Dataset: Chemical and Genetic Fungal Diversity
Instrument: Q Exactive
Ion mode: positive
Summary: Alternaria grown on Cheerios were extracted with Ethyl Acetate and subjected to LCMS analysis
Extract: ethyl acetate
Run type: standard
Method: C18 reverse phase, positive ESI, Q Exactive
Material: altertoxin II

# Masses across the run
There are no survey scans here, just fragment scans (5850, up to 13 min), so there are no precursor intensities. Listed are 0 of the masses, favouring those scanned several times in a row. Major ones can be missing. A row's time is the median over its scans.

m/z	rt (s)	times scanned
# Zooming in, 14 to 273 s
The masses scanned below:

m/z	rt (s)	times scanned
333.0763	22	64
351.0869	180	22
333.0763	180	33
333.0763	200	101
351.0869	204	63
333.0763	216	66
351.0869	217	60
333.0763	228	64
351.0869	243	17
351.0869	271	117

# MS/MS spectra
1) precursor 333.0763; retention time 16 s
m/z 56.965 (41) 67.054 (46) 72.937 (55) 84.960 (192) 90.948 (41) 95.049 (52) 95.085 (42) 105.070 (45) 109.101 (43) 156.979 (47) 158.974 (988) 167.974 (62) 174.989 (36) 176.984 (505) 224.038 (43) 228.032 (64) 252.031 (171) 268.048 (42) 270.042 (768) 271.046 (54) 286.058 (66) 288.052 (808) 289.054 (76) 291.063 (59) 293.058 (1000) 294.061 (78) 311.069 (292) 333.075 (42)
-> Best ion formula, uncertain: C20H13O5+. The call may need more than this one scan. Much of the strong signal is not assigned to this ion.

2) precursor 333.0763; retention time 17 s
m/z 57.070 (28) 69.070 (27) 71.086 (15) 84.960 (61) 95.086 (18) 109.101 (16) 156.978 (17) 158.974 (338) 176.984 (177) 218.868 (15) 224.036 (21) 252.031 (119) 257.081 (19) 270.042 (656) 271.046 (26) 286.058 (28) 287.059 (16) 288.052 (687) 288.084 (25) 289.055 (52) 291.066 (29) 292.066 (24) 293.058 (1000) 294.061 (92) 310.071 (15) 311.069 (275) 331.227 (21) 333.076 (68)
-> Best ion formula, uncertain: C20H13O5+. The call may need more than this one scan. Much of the strong signal is not assigned to this ion.

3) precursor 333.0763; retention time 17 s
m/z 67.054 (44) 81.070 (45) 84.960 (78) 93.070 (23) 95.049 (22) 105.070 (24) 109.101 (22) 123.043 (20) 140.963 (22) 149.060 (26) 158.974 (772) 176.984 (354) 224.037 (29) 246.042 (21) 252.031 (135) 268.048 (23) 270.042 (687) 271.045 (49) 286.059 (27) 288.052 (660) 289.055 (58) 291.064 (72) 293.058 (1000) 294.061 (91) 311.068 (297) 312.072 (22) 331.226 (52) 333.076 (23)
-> Best ion formula, uncertain: C20H13O5+. The call may need more than this one scan. Much of the strong signal is not assigned to this ion.

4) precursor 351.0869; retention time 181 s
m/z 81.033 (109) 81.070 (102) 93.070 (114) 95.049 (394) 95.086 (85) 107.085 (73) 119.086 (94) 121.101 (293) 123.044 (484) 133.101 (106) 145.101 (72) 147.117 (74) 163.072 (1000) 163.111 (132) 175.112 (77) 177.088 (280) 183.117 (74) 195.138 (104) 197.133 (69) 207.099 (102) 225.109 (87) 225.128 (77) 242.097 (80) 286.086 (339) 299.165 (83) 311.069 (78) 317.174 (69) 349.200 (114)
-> Best ion formula, uncertain: C20H15O6+. A better scan would help confirm this.

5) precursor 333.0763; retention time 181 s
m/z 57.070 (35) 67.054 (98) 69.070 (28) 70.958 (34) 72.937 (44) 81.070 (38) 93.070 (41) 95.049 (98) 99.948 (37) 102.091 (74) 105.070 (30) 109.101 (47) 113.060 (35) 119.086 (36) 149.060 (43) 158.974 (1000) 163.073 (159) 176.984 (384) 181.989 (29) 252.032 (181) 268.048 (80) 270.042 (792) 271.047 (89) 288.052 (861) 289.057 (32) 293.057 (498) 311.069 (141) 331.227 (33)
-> Best ion formula, uncertain: C20H13O5+. The call may need more than this one scan. Much of the strong signal is not assigned to this ion.

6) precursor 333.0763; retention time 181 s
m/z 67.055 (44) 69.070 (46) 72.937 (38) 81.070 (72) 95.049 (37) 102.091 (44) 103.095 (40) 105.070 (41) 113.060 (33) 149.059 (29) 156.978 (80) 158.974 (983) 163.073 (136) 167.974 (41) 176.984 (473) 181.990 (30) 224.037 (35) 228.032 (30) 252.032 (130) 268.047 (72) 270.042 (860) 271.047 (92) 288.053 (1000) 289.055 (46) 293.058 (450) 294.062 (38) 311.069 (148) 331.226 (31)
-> Best ion formula, uncertain: C20H13O5+. The call may need more than this one scan. Much of the strong signal is not assigned to this ion.

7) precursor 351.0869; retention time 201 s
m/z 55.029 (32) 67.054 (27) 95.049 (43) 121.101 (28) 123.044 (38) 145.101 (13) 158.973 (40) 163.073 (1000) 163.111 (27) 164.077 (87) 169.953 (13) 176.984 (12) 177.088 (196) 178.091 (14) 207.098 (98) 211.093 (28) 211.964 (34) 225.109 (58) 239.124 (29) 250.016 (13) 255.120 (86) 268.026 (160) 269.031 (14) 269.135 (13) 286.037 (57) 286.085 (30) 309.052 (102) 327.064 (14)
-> Best ion formula, uncertain: C20H15O6+. A better scan would help confirm this. Much of the strong signal is not assigned to this ion.

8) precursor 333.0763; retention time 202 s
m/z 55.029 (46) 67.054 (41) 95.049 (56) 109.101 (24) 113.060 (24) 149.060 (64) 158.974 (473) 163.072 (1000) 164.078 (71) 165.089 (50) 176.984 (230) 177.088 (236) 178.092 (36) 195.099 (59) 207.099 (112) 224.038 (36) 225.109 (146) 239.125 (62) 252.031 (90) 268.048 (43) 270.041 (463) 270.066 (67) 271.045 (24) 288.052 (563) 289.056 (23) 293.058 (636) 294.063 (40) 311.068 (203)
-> Best ion formula, uncertain: C20H13O5+. A better scan would help confirm this. Much of the strong signal is not assigned to this ion.

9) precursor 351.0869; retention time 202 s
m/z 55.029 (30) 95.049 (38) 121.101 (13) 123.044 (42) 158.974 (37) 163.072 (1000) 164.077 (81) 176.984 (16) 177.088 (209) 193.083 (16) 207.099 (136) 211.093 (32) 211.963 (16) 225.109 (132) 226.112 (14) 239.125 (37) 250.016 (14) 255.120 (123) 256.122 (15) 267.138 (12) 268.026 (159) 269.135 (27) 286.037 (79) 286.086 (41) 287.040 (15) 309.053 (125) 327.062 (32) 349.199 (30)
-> Best ion formula, uncertain: C20H15O6+. A better scan would help confirm this. Much of the strong signal is not assigned to this ion.

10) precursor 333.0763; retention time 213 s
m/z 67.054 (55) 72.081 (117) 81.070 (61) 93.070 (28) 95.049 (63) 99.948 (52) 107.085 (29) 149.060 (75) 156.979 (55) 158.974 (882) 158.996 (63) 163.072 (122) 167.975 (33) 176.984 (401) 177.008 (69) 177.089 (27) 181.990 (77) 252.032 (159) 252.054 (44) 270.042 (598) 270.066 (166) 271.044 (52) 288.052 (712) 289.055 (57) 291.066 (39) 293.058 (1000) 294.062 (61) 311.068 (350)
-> Best ion formula, uncertain: C20H13O5+. A better scan would help confirm this. Much of the strong signal is not assigned to this ion.

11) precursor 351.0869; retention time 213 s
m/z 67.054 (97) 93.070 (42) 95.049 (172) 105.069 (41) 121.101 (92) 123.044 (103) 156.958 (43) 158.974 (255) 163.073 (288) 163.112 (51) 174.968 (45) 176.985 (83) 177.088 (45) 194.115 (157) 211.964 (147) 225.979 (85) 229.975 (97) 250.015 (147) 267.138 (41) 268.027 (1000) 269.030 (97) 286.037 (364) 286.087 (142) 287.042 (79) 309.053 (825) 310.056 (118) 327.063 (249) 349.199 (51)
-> Reads as metal adduct ion. (p = 0.58)

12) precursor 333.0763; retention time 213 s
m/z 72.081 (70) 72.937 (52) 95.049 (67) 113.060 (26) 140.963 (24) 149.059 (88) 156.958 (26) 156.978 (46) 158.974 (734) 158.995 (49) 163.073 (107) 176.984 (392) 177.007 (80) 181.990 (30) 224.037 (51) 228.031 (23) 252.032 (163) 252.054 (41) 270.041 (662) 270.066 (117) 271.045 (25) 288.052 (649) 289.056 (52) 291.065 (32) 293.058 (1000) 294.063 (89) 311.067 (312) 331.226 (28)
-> Best ion formula, uncertain: C20H13O5+. A better scan would help confirm this. Much of the strong signal is not assigned to this ion.

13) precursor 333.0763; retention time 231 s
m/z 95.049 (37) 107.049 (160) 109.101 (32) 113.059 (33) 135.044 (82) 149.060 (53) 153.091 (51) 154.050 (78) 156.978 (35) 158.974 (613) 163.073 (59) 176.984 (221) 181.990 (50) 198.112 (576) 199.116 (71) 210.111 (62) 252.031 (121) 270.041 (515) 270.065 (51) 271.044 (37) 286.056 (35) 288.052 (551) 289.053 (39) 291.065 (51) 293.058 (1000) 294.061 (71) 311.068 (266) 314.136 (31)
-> Best ion formula, uncertain: C20H13O5+. A better scan would help confirm this. Much of the strong signal is not assigned to this ion.

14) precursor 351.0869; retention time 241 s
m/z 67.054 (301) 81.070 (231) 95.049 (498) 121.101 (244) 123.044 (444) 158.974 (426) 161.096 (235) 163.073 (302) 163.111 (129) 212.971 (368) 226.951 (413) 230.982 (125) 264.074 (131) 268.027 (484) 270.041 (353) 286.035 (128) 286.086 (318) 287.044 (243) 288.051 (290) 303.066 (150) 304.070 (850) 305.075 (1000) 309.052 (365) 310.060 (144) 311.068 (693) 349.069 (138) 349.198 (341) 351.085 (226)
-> Reads as iron adduct ion (FeC14H24O5Na+). (p = 0.82)

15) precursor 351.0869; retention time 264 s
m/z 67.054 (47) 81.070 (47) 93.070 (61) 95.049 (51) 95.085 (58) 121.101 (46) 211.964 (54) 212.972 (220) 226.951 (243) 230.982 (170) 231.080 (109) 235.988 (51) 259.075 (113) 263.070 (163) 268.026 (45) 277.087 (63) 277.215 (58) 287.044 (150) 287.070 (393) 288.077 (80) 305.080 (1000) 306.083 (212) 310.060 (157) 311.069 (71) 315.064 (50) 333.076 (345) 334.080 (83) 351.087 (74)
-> C20H15O6+; most likely C20H14O6 as [M+H]+. No structure assigned. (p = 0.97).
Annotated peaks:
  67.054 = C5H7+
  95.049 = C6H7O+
  231.080 = C17H11O+ loss of C3H4O5
  259.075 = C18H11O2+ loss of C2H4O4
  263.070 = C17H11O3+ loss of C3H4O3
  277.087 = C18H13O3+ loss of C2H2O3
  287.070 = C19H11O3+ loss of CH2O2 + H2O
  305.080 = C19H13O4+ loss of CH2O2
  315.064 = C20H11O4+ loss of 2 H2O
  333.076 = C20H13O5+ loss of H2O
  351.087 = C20H15O6+ precursor
Structure candidates for C20H14O6 [M+H]+, most likely first:
  Stemphyltoxin II, O=C1CCC2(O)c3c(ccc(O)c31)-c1ccc(O)c3c1C2C1OC1C3=O, p=15%
  Daldinone H, O=C1CC2(O)C(=C3c4c2ccc(O)c4C(=O)CC3O)c2cccc(O)c21, p=11%
  other, p=74%

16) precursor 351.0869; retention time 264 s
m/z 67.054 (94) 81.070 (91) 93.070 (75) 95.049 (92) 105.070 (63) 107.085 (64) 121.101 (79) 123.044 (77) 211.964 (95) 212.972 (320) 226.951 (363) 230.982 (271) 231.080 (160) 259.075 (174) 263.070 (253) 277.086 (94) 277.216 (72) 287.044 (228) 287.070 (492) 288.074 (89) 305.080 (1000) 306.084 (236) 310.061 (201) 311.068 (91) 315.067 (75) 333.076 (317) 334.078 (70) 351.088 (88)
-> C20H15O6+; most likely C20H14O6 as [M+H]+. No structure assigned. (p = 0.97).
Annotated peaks:
  67.054 = C5H7+
  95.049 = C6H7O+
  105.070 = C8H9+
  123.044 = C7H7O2+
  231.080 = C17H11O+ loss of C3H4O5
  259.075 = C18H11O2+ loss of C2H4O4
  263.070 = C17H11O3+ loss of C3H4O3
  277.086 = C18H13O3+ loss of C2H2O3
  287.070 = C19H11O3+ loss of CH2O2 + H2O
  305.080 = C19H13O4+ loss of CH2O2
  333.076 = C20H13O5+ loss of H2O
  351.088 = C20H15O6+ precursor
Structure candidates for C20H14O6 [M+H]+, most likely first:
  Stemphyltoxin II, O=C1CCC2(O)c3c(ccc(O)c31)-c1ccc(O)c3c1C2C1OC1C3=O, p=15%
  Daldinone H, O=C1CC2(O)C(=C3c4c2ccc(O)c4C(=O)CC3O)c2cccc(O)c21, p=11%
  other, p=74%

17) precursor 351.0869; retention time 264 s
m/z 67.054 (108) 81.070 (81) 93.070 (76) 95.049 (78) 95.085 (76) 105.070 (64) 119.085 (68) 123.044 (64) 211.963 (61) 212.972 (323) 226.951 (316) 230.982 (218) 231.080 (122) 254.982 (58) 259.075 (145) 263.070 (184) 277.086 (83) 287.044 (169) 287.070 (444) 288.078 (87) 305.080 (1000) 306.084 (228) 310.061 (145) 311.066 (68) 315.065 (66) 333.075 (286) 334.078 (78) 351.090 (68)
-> C20H15O6+; most likely C20H14O6 as [M+H]+. No structure assigned. (p = 0.97).
Annotated peaks:
  67.054 = C5H7+
  95.049 = C6H7O+
  105.070 = C8H9+
  123.044 = C7H7O2+
  231.080 = C17H11O+ loss of C3H4O5
  259.075 = C18H11O2+ loss of C2H4O4
  263.070 = C17H11O3+ loss of C3H4O3
  277.086 = C18H13O3+ loss of C2H2O3
  287.070 = C19H11O3+ loss of CH2O2 + H2O
  305.080 = C19H13O4+ loss of CH2O2
  315.065 = C20H11O4+ loss of 2 H2O
  333.075 = C20H13O5+ loss of H2O
  351.090 = C20H15O6+ precursor
Structure candidates for C20H14O6 [M+H]+, most likely first:
  Stemphyltoxin II, O=C1CCC2(O)c3c(ccc(O)c31)-c1ccc(O)c3c1C2C1OC1C3=O, p=15%
  Daldinone H, O=C1CC2(O)C(=C3c4c2ccc(O)c4C(=O)CC3O)c2cccc(O)c21, p=11%
  other, p=74%

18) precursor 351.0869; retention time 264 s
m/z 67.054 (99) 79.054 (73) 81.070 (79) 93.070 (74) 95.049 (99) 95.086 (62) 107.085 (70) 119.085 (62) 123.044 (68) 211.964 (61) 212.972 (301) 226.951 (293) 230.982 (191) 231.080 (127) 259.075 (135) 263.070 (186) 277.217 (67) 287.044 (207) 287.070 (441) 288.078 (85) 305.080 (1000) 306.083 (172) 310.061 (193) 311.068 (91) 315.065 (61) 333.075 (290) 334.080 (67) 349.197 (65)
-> C20H15O6+; most likely C20H14O6 as [M+H]+. No structure assigned. (p = 0.97).
Annotated peaks:
  67.054 = C5H7+
  79.054 = C6H7+
  95.049 = C6H7O+
  123.044 = C7H7O2+
  231.080 = C17H11O+ loss of C3H4O5
  259.075 = C18H11O2+ loss of C2H4O4
  263.070 = C17H11O3+ loss of C3H4O3
  287.070 = C19H11O3+ loss of CH2O2 + H2O
  305.080 = C19H13O4+ loss of CH2O2
  315.065 = C20H11O4+ loss of 2 H2O
  333.075 = C20H13O5+ loss of H2O
Structure candidates for C20H14O6 [M+H]+, most likely first:
  Stemphyltoxin II, O=C1CCC2(O)c3c(ccc(O)c31)-c1ccc(O)c3c1C2C1OC1C3=O, p=15%
  Daldinone H, O=C1CC2(O)C(=C3c4c2ccc(O)c4C(=O)CC3O)c2cccc(O)c21, p=11%
  other, p=74%

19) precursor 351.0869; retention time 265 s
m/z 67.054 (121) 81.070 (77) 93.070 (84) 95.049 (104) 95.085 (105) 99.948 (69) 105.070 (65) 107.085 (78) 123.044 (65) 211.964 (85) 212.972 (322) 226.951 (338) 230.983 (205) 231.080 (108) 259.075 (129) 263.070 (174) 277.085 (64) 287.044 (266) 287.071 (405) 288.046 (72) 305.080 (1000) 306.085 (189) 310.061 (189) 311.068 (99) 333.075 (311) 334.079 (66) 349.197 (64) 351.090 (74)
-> C20H15O6+; most likely C20H14O6 as [M+H]+. No structure assigned. (p = 0.96).
Annotated peaks:
  67.054 = C5H7+
  95.049 = C6H7O+
  105.070 = C8H9+
  123.044 = C7H7O2+
  231.080 = C17H11O+ loss of C3H4O5
  259.075 = C18H11O2+ loss of C2H4O4
  263.070 = C17H11O3+ loss of C3H4O3
  277.085 = C18H13O3+ loss of C2H2O3
  287.071 = C19H11O3+ loss of CH2O2 + H2O
  305.080 = C19H13O4+ loss of CH2O2
  333.075 = C20H13O5+ loss of H2O
Structure candidates for C20H14O6 [M+H]+, most likely first:
  Stemphyltoxin II, O=C1CCC2(O)c3c(ccc(O)c31)-c1ccc(O)c3c1C2C1OC1C3=O, p=15%
  Daldinone H, O=C1CC2(O)C(=C3c4c2ccc(O)c4C(=O)CC3O)c2cccc(O)c21, p=11%
  other, p=74%

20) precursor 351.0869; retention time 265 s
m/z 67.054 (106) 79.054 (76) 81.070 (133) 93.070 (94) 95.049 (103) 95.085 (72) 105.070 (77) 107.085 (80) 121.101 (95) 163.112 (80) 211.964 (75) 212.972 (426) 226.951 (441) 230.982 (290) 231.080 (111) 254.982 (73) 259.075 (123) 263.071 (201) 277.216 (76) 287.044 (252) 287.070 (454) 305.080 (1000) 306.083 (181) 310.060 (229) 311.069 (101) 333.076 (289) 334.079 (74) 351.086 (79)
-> C20H15O6+; most likely C20H14O6 as [M+H]+. No structure assigned. (p = 0.96).
Annotated peaks:
  67.054 = C5H7+
  79.054 = C6H7+
  95.049 = C6H7O+
  105.070 = C8H9+
  231.080 = C17H11O+ loss of C3H4O5
  259.075 = C18H11O2+ loss of C2H4O4
  263.071 = C17H11O3+ loss of C3H4O3
  287.070 = C19H11O3+ loss of CH2O2 + H2O
  305.080 = C19H13O4+ loss of CH2O2
  333.076 = C20H13O5+ loss of H2O
  351.086 = C20H15O6+ precursor
Structure candidates for C20H14O6 [M+H]+, most likely first:
  Stemphyltoxin II, O=C1CCC2(O)c3c(ccc(O)c31)-c1ccc(O)c3c1C2C1OC1C3=O, p=15%
  Daldinone H, O=C1CC2(O)C(=C3c4c2ccc(O)c4C(=O)CC3O)c2cccc(O)c21, p=11%
  other, p=74%

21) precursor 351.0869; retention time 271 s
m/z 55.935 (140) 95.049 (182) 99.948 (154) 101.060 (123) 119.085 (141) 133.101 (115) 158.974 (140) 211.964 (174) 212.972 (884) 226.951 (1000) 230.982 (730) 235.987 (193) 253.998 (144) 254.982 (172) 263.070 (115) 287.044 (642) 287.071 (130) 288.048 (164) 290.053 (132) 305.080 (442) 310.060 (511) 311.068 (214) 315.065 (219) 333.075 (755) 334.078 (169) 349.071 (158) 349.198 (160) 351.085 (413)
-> Best ion formula, uncertain: C20H15O6+. A better scan would help confirm this. Much of the strong signal is not assigned to this ion.

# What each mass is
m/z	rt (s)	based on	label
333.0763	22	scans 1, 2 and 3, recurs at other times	tentatively C20H13O5+ (the spectrum may be mixed) (perhaps background, or a peak's tail)
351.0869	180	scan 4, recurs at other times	tentatively C20H15O6+ (perhaps background, or a peak's tail)
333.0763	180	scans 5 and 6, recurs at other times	tentatively C20H13O5+ (the spectrum may be mixed) (perhaps background, or a peak's tail)
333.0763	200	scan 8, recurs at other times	tentatively C20H13O5+ (the spectrum may be mixed) (perhaps background, or a peak's tail)
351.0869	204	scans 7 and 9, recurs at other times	tentatively C20H15O6+ (the spectrum may be mixed) (perhaps background, or a peak's tail)
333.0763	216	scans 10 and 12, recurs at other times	tentatively C20H13O5+ (the spectrum may be mixed) (perhaps background, or a peak's tail)
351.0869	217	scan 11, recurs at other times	probably a metal adduct ion (perhaps background, or a peak's tail)
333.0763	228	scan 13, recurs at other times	tentatively C20H13O5+ (the spectrum may be mixed) (perhaps background, or a peak's tail)
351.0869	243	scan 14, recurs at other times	probably an iron adduct ion (perhaps background, or a peak's tail)
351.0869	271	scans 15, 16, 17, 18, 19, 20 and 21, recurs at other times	probably C20H14O6 [M+H]+ (perhaps background, or a peak's tail)